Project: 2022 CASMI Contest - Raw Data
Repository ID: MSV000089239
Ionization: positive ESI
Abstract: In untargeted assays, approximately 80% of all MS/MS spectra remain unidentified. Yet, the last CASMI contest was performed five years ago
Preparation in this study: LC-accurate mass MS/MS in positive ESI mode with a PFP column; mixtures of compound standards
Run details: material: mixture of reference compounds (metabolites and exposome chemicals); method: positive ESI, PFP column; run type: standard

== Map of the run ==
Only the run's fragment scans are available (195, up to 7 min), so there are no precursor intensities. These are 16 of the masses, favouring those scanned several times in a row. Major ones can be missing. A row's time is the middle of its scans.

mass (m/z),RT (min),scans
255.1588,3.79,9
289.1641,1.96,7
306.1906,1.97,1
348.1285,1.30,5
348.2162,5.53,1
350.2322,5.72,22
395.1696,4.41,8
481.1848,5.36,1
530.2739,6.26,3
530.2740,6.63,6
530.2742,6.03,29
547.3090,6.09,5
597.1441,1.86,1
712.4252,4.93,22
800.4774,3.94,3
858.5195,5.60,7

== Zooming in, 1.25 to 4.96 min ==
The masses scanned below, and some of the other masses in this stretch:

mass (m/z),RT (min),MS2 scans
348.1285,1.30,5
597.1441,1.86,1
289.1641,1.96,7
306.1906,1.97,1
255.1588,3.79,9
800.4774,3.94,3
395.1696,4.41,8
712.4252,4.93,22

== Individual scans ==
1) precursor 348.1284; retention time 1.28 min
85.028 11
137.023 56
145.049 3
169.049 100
The ion is C14H22NO9+.
Annotated peaks: m/z 85.028 C4H5O2+; m/z 137.023 C7H5O3+; m/z 169.049 C8H9O4+

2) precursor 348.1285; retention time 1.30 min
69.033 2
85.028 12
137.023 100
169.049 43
The ion is C14H22NO9+. Likely class: Organooxygen compounds.
Annotated peaks: m/z 85.028 C4H5O2+; m/z 137.023 C7H5O3+; m/z 169.049 C8H9O4+

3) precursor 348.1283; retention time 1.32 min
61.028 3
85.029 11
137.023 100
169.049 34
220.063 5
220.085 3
The ion is C14H22NO9+.
Annotated peaks: m/z 85.029 C4H5O2+; m/z 137.023 C7H5O3+; m/z 169.049 C8H9O4+

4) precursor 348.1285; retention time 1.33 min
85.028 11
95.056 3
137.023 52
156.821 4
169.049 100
The ion is C14H22NO9+. Likely class: Organooxygen compounds.
Annotated peaks: m/z 85.028 C4H5O2+; m/z 137.023 C7H5O3+; m/z 169.049 C8H9O4+

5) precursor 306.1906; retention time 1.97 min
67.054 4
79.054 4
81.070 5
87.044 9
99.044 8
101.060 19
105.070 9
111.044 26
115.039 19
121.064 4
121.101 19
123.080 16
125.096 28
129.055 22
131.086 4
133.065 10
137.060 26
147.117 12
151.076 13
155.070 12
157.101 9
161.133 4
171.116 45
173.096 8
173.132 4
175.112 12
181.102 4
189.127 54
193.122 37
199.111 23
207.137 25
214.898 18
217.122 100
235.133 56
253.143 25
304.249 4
Tentatively the lipid FA 14:2;O4 (C14H24O6, [M+NH4]+).
Annotated peaks: m/z 67.054 C5H7+; m/z 81.070 C6H9+; m/z 87.044 C4H7O2+; m/z 99.044 C5H7O2+; m/z 101.060 C5H9O2+; m/z 105.070 C8H9+; m/z 111.044 C6H7O2+; m/z 115.039 C5H7O3+; m/z 121.101 C9H13+; m/z 123.080 C8H11O+; m/z 125.096 C8H13O+; m/z 129.055 C6H9O3+; m/z 131.086 C10H11+; m/z 133.065 C9H9O+; m/z 137.060 C8H9O2+; m/z 147.117 C11H15+; m/z 151.076 C9H11O2+; m/z 155.070 C8H11O3+; m/z 157.101 C12H13+; m/z 171.116 C13H15+; m/z 173.096 C12H13O+; m/z 173.132 C13H17+; m/z 175.112 C12H15O+; m/z 189.127 C13H17O+; m/z 193.122 C12H17O2+; m/z 207.137 C13H19O2+; m/z 217.122 C14H17O2+; m/z 235.133 C14H19O3+; m/z 253.143 C14H21O4+ (2 H2O + NH3 lost)

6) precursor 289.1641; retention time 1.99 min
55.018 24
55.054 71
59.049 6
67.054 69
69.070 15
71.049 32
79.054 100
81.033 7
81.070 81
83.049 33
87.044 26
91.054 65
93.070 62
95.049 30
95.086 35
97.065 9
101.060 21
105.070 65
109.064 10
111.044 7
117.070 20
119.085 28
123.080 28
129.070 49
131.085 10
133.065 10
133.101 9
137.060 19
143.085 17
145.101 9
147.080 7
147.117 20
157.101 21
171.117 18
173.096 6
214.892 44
Appears at about the same time as scan 5, and together they fit one molecule, C14H24O6, as [M+NH4]+ there and [M+H]+ here. The ion is then C14H25O6+.
Annotated peaks: m/z 55.018 C3H3O+; m/z 55.054 C4H7+; m/z 59.049 C3H7O+; m/z 67.054 C5H7+; m/z 69.070 C5H9+; m/z 71.049 C4H7O+; m/z 79.054 C6H7+; m/z 81.033 C5H5O+; m/z 81.070 C6H9+; m/z 83.049 C5H7O+; m/z 87.044 C4H7O2+; m/z 91.054 C7H7+; m/z 93.070 C7H9+; m/z 95.049 C6H7O+; m/z 95.086 C7H11+; m/z 97.065 C6H9O+; m/z 101.060 C5H9O2+; m/z 105.070 C8H9+; m/z 109.064 C7H9O+; m/z 111.044 C6H7O2+; m/z 117.070 C9H9+; m/z 119.085 C9H11+; m/z 123.080 C8H11O+; m/z 129.070 C10H9+; m/z 131.085 C10H11+; m/z 133.065 C9H9O+; m/z 133.101 C10H13+; m/z 137.060 C8H9O2+; m/z 143.085 C11H11+; m/z 145.101 C11H13+; m/z 147.080 C10H11O+; m/z 147.117 C11H15+; m/z 157.101 C12H13+; m/z 171.117 C13H15+; m/z 173.096 C12H13O+

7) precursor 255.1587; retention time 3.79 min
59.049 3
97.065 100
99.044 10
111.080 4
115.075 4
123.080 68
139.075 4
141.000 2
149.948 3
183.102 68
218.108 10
Tentative composition C14H23O4+.
Annotated peaks: m/z 97.065 C6H9O+; m/z 99.044 C5H7O2+; m/z 115.075 C6H11O2+; m/z 123.080 C8H11O+; m/z 183.102 C10H15O3+ (C4H8O lost)

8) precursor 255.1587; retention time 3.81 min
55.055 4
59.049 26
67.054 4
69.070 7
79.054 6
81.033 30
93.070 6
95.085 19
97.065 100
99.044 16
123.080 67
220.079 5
Likely formula C14H22O4 ([M+H]+, ion C14H23O4+).
Annotated peaks: m/z 59.049 C3H7O+; m/z 67.054 C5H7+; m/z 69.070 C5H9+; m/z 79.054 C6H7+; m/z 81.033 C5H5O+; m/z 93.070 C7H9+; m/z 95.085 C7H11+; m/z 97.065 C6H9O+; m/z 99.044 C5H7O2+; m/z 123.080 C8H11O+

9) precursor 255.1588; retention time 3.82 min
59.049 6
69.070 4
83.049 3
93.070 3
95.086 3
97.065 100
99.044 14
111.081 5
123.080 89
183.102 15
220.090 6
Likely formula C14H22O4 ([M+H]+, ion C14H23O4+).
Annotated peaks: m/z 59.049 C3H7O+; m/z 97.065 C6H9O+; m/z 99.044 C5H7O2+; m/z 111.081 C7H11O+; m/z 123.080 C8H11O+; m/z 183.102 C10H15O3+ (C4H8O lost)

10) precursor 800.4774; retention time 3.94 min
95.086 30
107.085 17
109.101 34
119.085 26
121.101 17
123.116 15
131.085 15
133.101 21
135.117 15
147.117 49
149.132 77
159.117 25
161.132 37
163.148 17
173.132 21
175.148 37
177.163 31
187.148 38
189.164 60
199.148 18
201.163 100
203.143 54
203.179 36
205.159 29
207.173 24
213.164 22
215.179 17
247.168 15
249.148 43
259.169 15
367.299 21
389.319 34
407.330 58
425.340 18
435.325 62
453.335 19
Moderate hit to 3-Ara-28-Glc-Bayogenin, CC1(C)CCC2(C(=O)OC3OC(CO)C(O)C(O)C3O)CCC3(C)C(=CCC4C5(C)CC(O)C(OC6OCC(O)C(O)C6O)C(C)(CO)C5CCC43C)C2C1; C41H66O14 as [M+NH4]+. The formula is firmer than the structure. Class: Prenol lipids.
Annotated peaks: m/z 95.086 C7H11+; m/z 107.085 C8H11+; m/z 109.101 C8H13+; m/z 119.085 C9H11+; m/z 121.101 C9H13+; m/z 131.085 C10H11+; m/z 133.101 C10H13+; m/z 135.117 C10H15+; m/z 147.117 C11H15+; m/z 149.132 C11H17+; m/z 159.117 C12H15+; m/z 161.132 C12H17+; m/z 163.148 C12H19+; m/z 173.132 C13H17+; m/z 175.148 C13H19+; m/z 177.163 C13H21+; m/z 187.148 C14H19+; m/z 189.164 C14H21+; m/z 199.148 C15H19+; m/z 201.163 C15H21+; m/z 203.179 C15H23+; m/z 205.159 C14H21O+; m/z 213.164 C16H21+; m/z 215.179 C16H23+; m/z 389.319 C29H41+; m/z 407.330 C29H43O+; m/z 425.340 C29H45O2+; m/z 435.325 C30H43O2+; m/z 453.335 C30H45O3+

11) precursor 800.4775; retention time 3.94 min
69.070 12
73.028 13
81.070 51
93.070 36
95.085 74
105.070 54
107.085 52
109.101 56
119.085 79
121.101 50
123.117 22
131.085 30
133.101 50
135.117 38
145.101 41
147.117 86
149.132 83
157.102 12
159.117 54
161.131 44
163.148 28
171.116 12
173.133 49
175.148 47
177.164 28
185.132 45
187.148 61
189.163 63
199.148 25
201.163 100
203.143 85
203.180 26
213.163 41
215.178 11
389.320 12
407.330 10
3-Ara-28-Glc-Bayogenin, C41H66O14, [M+NH4]+, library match (level 2). SMILES CC1(C)CCC2(C(=O)OC3OC(CO)C(O)C(O)C3O)CCC3(C)C(=CCC4C5(C)CC(O)C(OC6OCC(O)C(O)C6O)C(C)(CO)C5CCC43C)C2C1 Isomers are not excluded. (Lipids and lipid-like molecules / Prenol lipids).
Annotated peaks: m/z 73.028 C3H5O2+; m/z 81.070 C6H9+; m/z 93.070 C7H9+; m/z 95.085 C7H11+; m/z 105.070 C8H9+; m/z 107.085 C8H11+; m/z 109.101 C8H13+; m/z 119.085 C9H11+; m/z 121.101 C9H13+; m/z 123.117 C9H15+; m/z 131.085 C10H11+; m/z 133.101 C10H13+; m/z 135.117 C10H15+; m/z 145.101 C11H13+; m/z 147.117 C11H15+; m/z 149.132 C11H17+; m/z 157.102 C12H13+; m/z 159.117 C12H15+; m/z 161.131 C12H17+; m/z 163.148 C12H19+; m/z 171.116 C13H15+; m/z 173.133 C13H17+; m/z 175.148 C13H19+; m/z 177.164 C13H21+; m/z 185.132 C14H17+; m/z 187.148 C14H19+; m/z 189.163 C14H21+; m/z 199.148 C15H19+; m/z 201.163 C15H21+; m/z 203.180 C15H23+; m/z 213.163 C16H21+; m/z 215.178 C16H23+; m/z 407.330 C29H43O+

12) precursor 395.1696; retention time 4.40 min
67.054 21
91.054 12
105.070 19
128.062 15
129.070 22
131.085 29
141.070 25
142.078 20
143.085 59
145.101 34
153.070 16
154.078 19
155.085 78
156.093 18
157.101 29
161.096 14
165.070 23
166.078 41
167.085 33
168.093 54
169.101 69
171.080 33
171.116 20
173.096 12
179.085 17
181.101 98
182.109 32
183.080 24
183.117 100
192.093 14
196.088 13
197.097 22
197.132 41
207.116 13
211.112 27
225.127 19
Likely formula C20H26O8 ([M+H]+, ion C20H27O8+).
Annotated peaks: m/z 67.054 C5H7+; m/z 91.054 C7H7+; m/z 105.070 C8H9+; m/z 128.062 C10H8+•; m/z 129.070 C10H9+; m/z 131.085 C10H11+; m/z 141.070 C11H9+; m/z 142.078 C11H10+•; m/z 143.085 C11H11+; m/z 145.101 C11H13+; m/z 153.070 C12H9+; m/z 154.078 C12H10+•; m/z 155.085 C12H11+; m/z 156.093 C12H12+•; m/z 157.101 C12H13+; m/z 161.096 C11H13O+; m/z 165.070 C13H9+; m/z 166.078 C13H10+•; m/z 167.085 C13H11+; m/z 168.093 C13H12+•; m/z 169.101 C13H13+; m/z 171.080 C12H11O+; m/z 171.116 C13H15+; m/z 173.096 C12H13O+; m/z 179.085 C14H11+; m/z 181.101 C14H13+; m/z 182.109 C14H14+•; m/z 183.080 C13H11O+; m/z 183.117 C14H15+; m/z 192.093 C15H12+•; m/z 196.088 C14H12O+•; m/z 197.132 C15H17+; m/z 207.116 C16H15+; m/z 211.112 C15H15O+; m/z 225.127 C16H17O+

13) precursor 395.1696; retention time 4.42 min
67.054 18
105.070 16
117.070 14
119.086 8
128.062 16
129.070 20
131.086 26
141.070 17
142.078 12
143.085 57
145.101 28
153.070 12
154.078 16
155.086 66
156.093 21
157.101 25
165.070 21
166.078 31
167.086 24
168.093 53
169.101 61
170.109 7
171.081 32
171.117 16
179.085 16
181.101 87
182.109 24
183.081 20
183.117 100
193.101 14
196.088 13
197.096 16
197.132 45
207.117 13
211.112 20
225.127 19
Likely formula C20H26O8 ([M+H]+, ion C20H27O8+).
Annotated peaks: m/z 67.054 C5H7+; m/z 105.070 C8H9+; m/z 117.070 C9H9+; m/z 119.086 C9H11+; m/z 128.062 C10H8+•; m/z 129.070 C10H9+; m/z 131.086 C10H11+; m/z 141.070 C11H9+; m/z 142.078 C11H10+•; m/z 143.085 C11H11+; m/z 145.101 C11H13+; m/z 153.070 C12H9+; m/z 154.078 C12H10+•; m/z 155.086 C12H11+; m/z 156.093 C12H12+•; m/z 157.101 C12H13+; m/z 165.070 C13H9+; m/z 166.078 C13H10+•; m/z 167.086 C13H11+; m/z 168.093 C13H12+•; m/z 169.101 C13H13+; m/z 171.081 C12H11O+; m/z 171.117 C13H15+; m/z 179.085 C14H11+; m/z 181.101 C14H13+; m/z 182.109 C14H14+•; m/z 183.081 C13H11O+; m/z 183.117 C14H15+; m/z 193.101 C15H13+; m/z 196.088 C14H12O+•; m/z 197.096 C14H13O+; m/z 197.132 C15H17+; m/z 207.117 C16H15+; m/z 211.112 C15H15O+; m/z 225.127 C16H17O+

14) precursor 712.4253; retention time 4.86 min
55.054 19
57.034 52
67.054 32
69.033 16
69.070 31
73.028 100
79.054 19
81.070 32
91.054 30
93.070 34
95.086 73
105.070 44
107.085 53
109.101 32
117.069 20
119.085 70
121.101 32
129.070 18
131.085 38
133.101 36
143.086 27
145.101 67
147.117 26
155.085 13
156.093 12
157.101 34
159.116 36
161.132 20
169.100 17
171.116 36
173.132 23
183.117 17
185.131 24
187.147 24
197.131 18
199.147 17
Likely formula C37H58O12 ([M+NH4]+, ion C37H62NO12+).
Annotated peaks: m/z 55.054 C4H7+; m/z 57.034 C3H5O+; m/z 67.054 C5H7+; m/z 69.033 C4H5O+; m/z 69.070 C5H9+; m/z 73.028 C3H5O2+; m/z 79.054 C6H7+; m/z 81.070 C6H9+; m/z 91.054 C7H7+; m/z 93.070 C7H9+; m/z 95.086 C7H11+; m/z 105.070 C8H9+; m/z 107.085 C8H11+; m/z 109.101 C8H13+; m/z 117.069 C9H9+; m/z 119.085 C9H11+; m/z 121.101 C9H13+; m/z 129.070 C10H9+; m/z 131.085 C10H11+; m/z 133.101 C10H13+; m/z 143.086 C11H11+; m/z 145.101 C11H13+; m/z 147.117 C11H15+; m/z 155.085 C12H11+; m/z 156.093 C12H12+•; m/z 157.101 C12H13+; m/z 159.116 C12H15+; m/z 161.132 C12H17+; m/z 169.100 C13H13+; m/z 171.116 C13H15+; m/z 173.132 C13H17+; m/z 183.117 C14H15+; m/z 187.147 C14H19+; m/z 197.131 C15H17+; m/z 199.147 C15H19+

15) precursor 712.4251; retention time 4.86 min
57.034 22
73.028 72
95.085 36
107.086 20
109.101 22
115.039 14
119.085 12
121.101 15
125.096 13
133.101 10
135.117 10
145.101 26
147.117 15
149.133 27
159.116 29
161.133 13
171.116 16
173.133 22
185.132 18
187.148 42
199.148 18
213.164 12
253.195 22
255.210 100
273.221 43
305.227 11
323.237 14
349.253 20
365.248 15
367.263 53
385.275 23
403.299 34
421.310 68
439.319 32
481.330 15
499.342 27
Likely formula C37H58O12 ([M+NH4]+, ion C37H62NO12+).
Annotated peaks: m/z 57.034 C3H5O+; m/z 73.028 C3H5O2+; m/z 95.085 C7H11+; m/z 107.086 C8H11+; m/z 109.101 C8H13+; m/z 115.039 C5H7O3+; m/z 119.085 C9H11+; m/z 121.101 C9H13+; m/z 125.096 C8H13O+; m/z 133.101 C10H13+; m/z 135.117 C10H15+; m/z 145.101 C11H13+; m/z 147.117 C11H15+; m/z 149.133 C11H17+; m/z 159.116 C12H15+; m/z 161.133 C12H17+; m/z 171.116 C13H15+; m/z 173.133 C13H17+; m/z 185.132 C14H17+; m/z 187.148 C14H19+; m/z 199.148 C15H19+; m/z 213.164 C16H21+; m/z 253.195 C19H25+; m/z 255.210 C19H27+; m/z 273.221 C19H29O+; m/z 305.227 C23H29+; m/z 323.237 C23H31O+; m/z 349.253 C25H33O+; m/z 365.248 C25H33O2+; m/z 367.263 C25H35O2+; m/z 385.275 C25H37O3+; m/z 439.319 C29H43O3+; m/z 499.342 C31H47O5+
Ranked candidates for C37H58O12 [M+NH4]+: CC(=O)OC(C1CC(C)C(C2(C)CCC34CC35CCC(OC3OCC(O)C(O)C3O)C(C)(C)C5CCC4C2(C)C(=O)O)C(=O)O1)C(C)(C)O 12%; not listed 88%

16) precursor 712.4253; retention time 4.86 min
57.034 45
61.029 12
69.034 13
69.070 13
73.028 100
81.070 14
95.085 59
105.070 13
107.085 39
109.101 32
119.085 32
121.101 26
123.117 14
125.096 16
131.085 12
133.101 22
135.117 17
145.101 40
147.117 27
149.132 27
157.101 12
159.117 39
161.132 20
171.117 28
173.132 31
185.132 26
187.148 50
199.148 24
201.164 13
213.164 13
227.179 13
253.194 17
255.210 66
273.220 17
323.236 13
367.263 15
Likely formula C37H58O12 ([M+NH4]+, ion C37H62NO12+).
Annotated peaks: m/z 57.034 C3H5O+; m/z 61.029 C2H5O2+; m/z 69.034 C4H5O+; m/z 69.070 C5H9+; m/z 73.028 C3H5O2+; m/z 81.070 C6H9+; m/z 95.085 C7H11+; m/z 105.070 C8H9+; m/z 107.085 C8H11+; m/z 109.101 C8H13+; m/z 119.085 C9H11+; m/z 121.101 C9H13+; m/z 123.117 C9H15+; m/z 125.096 C8H13O+; m/z 131.085 C10H11+; m/z 133.101 C10H13+; m/z 135.117 C10H15+; m/z 145.101 C11H13+; m/z 147.117 C11H15+; m/z 149.132 C11H17+; m/z 157.101 C12H13+; m/z 159.117 C12H15+; m/z 161.132 C12H17+; m/z 171.117 C13H15+; m/z 173.132 C13H17+; m/z 185.132 C14H17+; m/z 187.148 C14H19+; m/z 199.148 C15H19+; m/z 201.164 C15H21+; m/z 213.164 C16H21+; m/z 227.179 C17H23+; m/z 253.194 C19H25+; m/z 255.210 C19H27+; m/z 273.220 C19H29O+; m/z 323.236 C23H31O+; m/z 367.263 C25H35O2+
Ranked candidates for C37H58O12 [M+NH4]+: CC(=O)OC(C1CC(C)C(C2(C)CCC34CC35CCC(OC3OCC(O)C(O)C3O)C(C)(C)C5CCC4C2(C)C(=O)O)C(=O)O1)C(C)(C)O 11%; not listed 89%

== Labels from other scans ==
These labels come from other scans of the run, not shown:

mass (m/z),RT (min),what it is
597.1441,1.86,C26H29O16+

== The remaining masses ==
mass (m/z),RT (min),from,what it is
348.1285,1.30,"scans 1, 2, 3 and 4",C14H22NO9+
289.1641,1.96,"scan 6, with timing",probably [M+H]+ of the molecule that gives 306.1906 (tentatively FA 14:2;O4)
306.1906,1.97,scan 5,"tentatively FA 14:2;O4, C14H24O6 [M+NH4]+"
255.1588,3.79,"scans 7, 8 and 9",probably C14H22O4 [M+H]+
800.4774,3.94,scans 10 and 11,"putatively 3-Ara-28-Glc-Bayogenin or an isomer, C41H66O14 [M+NH4]+"
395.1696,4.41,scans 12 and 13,probably C20H26O8 [M+H]+
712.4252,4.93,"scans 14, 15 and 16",probably C37H58O12 [M+NH4]+

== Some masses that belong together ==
- At 1.97 min, 2 masses probably come from one molecule, tentatively FA 14:2;O4 (C14H24O6): 306.1906 [M+NH4]+ and 289.1641 [M+H]+.